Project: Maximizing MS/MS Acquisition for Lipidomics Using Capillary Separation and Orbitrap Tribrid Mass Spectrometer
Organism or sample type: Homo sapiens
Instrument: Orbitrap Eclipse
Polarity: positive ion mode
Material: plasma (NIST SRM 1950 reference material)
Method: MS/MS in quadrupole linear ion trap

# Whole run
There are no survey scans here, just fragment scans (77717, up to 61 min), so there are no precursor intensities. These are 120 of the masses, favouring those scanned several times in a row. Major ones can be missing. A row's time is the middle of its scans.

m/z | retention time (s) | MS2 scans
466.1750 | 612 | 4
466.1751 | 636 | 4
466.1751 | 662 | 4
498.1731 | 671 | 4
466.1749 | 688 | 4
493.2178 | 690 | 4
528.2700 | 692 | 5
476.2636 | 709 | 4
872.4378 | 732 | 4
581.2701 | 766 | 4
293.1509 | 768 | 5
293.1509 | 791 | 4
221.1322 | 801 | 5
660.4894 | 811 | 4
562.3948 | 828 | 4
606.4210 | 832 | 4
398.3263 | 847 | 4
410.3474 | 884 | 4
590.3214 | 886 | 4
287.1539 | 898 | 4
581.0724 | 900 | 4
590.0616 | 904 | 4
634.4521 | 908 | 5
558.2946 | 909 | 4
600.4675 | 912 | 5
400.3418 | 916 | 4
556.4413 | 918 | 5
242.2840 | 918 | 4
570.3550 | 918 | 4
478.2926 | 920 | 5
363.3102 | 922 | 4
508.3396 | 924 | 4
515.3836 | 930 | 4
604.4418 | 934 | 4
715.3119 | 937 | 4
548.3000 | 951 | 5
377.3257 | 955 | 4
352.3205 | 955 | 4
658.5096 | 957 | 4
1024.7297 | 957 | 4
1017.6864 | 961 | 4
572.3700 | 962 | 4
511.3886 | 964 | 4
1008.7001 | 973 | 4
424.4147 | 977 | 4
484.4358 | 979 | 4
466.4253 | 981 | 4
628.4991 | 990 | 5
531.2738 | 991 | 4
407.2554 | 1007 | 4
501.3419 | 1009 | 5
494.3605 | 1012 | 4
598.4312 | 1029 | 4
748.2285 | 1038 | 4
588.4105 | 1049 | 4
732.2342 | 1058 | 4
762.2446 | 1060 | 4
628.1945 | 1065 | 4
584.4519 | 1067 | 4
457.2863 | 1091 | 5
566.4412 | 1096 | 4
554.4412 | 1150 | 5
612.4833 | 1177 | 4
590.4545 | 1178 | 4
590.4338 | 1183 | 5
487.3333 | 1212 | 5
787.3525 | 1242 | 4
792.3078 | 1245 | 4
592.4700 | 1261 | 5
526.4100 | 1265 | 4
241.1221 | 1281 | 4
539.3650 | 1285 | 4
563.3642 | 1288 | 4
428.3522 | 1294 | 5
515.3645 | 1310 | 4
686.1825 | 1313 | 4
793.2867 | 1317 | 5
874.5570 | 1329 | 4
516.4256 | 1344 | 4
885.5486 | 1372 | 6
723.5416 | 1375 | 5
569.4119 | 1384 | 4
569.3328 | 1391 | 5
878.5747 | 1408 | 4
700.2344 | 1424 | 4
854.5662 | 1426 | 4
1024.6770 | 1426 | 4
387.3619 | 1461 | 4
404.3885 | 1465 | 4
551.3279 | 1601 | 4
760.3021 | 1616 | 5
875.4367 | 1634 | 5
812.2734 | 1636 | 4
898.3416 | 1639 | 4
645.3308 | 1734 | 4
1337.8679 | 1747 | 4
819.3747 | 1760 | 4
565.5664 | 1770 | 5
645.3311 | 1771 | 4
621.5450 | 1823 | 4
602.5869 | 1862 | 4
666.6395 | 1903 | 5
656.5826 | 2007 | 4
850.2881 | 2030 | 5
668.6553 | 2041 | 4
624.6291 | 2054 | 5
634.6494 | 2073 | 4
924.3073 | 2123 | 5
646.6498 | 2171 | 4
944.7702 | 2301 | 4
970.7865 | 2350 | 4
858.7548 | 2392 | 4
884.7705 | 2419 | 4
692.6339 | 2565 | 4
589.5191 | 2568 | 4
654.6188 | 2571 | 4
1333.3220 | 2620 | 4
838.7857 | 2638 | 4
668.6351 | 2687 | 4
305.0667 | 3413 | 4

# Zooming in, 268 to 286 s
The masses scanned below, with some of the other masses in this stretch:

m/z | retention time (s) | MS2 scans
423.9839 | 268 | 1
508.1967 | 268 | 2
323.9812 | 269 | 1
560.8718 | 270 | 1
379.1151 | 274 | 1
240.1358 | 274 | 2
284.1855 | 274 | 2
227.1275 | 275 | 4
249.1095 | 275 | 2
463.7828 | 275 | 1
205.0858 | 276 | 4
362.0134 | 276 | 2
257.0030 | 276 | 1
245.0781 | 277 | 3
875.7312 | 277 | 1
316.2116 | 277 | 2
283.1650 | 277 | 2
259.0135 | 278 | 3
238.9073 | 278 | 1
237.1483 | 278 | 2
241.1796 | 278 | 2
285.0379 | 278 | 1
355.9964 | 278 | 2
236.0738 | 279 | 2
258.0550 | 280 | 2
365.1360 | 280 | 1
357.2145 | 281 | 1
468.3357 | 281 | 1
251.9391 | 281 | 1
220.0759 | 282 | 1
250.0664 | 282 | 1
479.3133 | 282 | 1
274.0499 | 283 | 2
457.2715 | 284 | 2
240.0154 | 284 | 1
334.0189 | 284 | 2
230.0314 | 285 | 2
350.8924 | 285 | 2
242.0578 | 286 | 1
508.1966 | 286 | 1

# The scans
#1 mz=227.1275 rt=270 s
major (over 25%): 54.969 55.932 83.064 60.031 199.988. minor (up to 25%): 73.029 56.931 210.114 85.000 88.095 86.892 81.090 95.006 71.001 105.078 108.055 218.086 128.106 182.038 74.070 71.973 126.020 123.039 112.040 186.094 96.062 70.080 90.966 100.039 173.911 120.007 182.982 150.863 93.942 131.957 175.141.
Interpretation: Composition C12H19O4+; not identified further. A better scan would help confirm this. Some main peaks are unassigned, so the spectrum may be mixed.

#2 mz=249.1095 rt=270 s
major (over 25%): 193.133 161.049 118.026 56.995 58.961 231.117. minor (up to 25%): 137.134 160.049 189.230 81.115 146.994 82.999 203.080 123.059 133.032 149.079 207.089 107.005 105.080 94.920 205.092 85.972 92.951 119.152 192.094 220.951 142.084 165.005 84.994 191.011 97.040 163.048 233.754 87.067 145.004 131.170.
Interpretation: Tentative composition C12H18NaO4+. This ion alone may not settle the call. Some main peaks are unassigned, so the spectrum may be mixed.

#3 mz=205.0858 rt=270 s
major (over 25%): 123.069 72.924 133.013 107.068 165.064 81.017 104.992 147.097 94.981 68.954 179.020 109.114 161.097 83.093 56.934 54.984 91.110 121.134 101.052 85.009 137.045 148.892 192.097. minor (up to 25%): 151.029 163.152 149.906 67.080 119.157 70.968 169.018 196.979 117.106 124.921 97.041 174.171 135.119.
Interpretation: Tentative composition C12H13O3+. Some main peaks are unassigned, so the spectrum may be mixed.

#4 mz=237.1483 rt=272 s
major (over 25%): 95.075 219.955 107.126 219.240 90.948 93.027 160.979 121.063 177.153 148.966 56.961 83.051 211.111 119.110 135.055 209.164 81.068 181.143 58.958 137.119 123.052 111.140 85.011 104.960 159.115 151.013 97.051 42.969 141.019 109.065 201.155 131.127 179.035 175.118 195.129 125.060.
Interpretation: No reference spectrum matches. No formula scored well.

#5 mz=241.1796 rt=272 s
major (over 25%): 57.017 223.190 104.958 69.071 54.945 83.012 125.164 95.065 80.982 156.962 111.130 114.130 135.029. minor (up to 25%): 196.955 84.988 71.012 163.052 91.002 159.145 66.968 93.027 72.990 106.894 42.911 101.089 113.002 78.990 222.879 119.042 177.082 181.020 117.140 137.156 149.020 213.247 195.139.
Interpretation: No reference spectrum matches. No formula scored well.

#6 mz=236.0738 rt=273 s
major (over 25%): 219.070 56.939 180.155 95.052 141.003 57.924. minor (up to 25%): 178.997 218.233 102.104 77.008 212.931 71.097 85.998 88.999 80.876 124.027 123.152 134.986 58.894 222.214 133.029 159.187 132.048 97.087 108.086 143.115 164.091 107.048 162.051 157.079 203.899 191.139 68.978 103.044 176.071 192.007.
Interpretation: Tentative composition C12H14NO2S+.

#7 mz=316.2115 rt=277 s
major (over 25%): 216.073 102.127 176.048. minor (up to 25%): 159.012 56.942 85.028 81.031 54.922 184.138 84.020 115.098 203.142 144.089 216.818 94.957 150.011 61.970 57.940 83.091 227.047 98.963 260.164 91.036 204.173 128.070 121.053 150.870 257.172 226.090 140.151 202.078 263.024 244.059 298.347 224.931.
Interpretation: Tentative composition C16H30NO5+. Some main peaks are unassigned, so the spectrum may be mixed.

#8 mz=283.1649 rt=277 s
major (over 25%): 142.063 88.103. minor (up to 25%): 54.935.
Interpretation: Tentative composition C14H23N2O4+. A better scan would help confirm this.

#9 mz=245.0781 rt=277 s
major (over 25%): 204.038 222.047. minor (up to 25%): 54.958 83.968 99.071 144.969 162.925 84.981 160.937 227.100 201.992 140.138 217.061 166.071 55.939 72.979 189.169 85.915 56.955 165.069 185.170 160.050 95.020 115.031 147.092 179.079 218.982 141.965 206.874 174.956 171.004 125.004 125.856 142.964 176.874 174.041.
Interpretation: Tentative composition C12H14NaO4+. Some main peaks are unassigned, so the spectrum may be mixed.

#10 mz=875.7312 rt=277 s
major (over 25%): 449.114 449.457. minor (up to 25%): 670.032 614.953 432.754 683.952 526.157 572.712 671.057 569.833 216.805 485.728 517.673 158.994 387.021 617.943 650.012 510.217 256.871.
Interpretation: Tentative composition C52H100NaO8+. This ion alone may not settle the call. Some main peaks are unassigned, so the spectrum may be mixed.

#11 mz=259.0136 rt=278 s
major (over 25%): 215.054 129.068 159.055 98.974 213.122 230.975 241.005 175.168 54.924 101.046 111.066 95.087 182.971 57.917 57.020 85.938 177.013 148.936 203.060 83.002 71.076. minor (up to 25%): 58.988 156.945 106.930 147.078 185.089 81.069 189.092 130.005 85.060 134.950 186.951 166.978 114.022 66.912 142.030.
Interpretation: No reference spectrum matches. No formula scored well.

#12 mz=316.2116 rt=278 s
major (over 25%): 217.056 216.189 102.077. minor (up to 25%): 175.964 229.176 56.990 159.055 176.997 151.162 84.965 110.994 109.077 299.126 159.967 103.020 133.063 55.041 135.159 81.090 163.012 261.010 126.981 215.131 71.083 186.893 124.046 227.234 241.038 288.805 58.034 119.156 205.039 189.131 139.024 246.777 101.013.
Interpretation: Tentative composition C16H30NO5+. A better scan would help confirm this. Some main peaks are unassigned, so the spectrum may be mixed.

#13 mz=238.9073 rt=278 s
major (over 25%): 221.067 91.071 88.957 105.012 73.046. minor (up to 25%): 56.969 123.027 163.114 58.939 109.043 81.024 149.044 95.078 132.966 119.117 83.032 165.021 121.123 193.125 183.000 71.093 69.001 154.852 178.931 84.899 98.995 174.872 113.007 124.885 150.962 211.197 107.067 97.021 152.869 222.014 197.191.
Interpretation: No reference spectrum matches. No formula scored well.

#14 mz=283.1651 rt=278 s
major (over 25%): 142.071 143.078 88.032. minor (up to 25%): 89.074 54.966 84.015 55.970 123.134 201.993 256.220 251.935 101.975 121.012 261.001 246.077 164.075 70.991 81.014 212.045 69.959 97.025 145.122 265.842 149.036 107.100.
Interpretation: Tentative composition C14H23N2O4+. A better scan would help confirm this. Some main peaks are unassigned, so the spectrum may be mixed.

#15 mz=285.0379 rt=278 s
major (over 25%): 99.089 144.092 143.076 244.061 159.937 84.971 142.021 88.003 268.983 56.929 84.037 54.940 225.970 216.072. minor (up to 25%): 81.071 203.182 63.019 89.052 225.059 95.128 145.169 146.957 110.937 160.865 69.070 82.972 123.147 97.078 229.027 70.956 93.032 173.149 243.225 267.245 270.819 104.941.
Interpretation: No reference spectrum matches. No formula scored well.

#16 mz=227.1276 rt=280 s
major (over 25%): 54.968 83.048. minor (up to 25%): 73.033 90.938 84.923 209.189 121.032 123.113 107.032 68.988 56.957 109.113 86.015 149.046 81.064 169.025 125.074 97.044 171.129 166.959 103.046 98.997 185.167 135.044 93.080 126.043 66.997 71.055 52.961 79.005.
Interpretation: Composition C12H19O4+; not identified further. A better scan would help confirm this. Some main peaks are unassigned, so the spectrum may be mixed.

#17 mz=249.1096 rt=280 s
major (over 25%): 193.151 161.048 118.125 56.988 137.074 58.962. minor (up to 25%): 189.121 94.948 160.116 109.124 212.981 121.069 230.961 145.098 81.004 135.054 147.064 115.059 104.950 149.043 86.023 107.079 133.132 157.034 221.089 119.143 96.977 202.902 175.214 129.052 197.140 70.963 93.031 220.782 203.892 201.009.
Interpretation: Tentative composition C12H18NaO4+. This ion alone may not settle the call. Some main peaks are unassigned, so the spectrum may be mixed.

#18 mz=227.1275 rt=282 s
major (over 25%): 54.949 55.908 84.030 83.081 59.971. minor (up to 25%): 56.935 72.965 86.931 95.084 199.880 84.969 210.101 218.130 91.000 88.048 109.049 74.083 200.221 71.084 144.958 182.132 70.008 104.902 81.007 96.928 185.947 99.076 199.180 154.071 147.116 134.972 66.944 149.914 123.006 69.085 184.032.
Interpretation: Composition C12H19O4+; not identified further. A better scan would help confirm this. Some main peaks are unassigned, so the spectrum may be mixed.

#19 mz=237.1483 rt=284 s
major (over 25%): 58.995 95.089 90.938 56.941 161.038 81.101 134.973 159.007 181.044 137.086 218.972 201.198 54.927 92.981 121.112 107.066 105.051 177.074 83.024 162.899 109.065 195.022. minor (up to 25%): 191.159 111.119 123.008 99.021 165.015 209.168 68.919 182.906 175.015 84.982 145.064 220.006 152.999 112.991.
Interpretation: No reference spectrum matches. No formula scored well.

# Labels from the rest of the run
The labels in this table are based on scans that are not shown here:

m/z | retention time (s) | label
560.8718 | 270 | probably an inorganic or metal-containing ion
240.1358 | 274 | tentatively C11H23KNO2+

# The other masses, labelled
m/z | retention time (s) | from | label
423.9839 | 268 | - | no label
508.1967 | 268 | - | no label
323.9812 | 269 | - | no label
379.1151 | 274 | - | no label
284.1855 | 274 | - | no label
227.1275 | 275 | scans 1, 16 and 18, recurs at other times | probably C12H19O4+ (the spectrum may be mixed) (perhaps background, or a peak's tail)
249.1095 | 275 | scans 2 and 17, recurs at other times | tentatively C12H18NaO4+ (the spectrum may be mixed) (perhaps background, or a peak's tail)
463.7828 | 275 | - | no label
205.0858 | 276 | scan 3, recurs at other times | tentatively C12H13O3+ (the spectrum may be mixed) (perhaps background, or a peak's tail)
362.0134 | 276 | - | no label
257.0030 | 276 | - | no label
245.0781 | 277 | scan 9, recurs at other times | tentatively C12H14NaO4+ (the spectrum may be mixed) (perhaps background, or a peak's tail)
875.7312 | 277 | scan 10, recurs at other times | tentatively C52H100NaO8+ (the spectrum may be mixed) (perhaps background, or a peak's tail)
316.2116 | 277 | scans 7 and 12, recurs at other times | tentatively C16H30NO5+ (the spectrum may be mixed) (perhaps background, or a peak's tail)
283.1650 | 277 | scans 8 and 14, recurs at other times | tentatively C14H23N2O4+ (perhaps background, or a peak's tail)
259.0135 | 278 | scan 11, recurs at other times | no label (perhaps background, or a peak's tail)
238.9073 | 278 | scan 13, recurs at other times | no label (perhaps background, or a peak's tail)
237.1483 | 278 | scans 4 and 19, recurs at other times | no label (perhaps background, or a peak's tail)
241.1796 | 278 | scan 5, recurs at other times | no label (perhaps background, or a peak's tail)
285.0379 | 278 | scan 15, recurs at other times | no label (perhaps background, or a peak's tail)
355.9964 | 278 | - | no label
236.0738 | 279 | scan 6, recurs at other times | tentatively C12H14NO2S+ (perhaps background, or a peak's tail)
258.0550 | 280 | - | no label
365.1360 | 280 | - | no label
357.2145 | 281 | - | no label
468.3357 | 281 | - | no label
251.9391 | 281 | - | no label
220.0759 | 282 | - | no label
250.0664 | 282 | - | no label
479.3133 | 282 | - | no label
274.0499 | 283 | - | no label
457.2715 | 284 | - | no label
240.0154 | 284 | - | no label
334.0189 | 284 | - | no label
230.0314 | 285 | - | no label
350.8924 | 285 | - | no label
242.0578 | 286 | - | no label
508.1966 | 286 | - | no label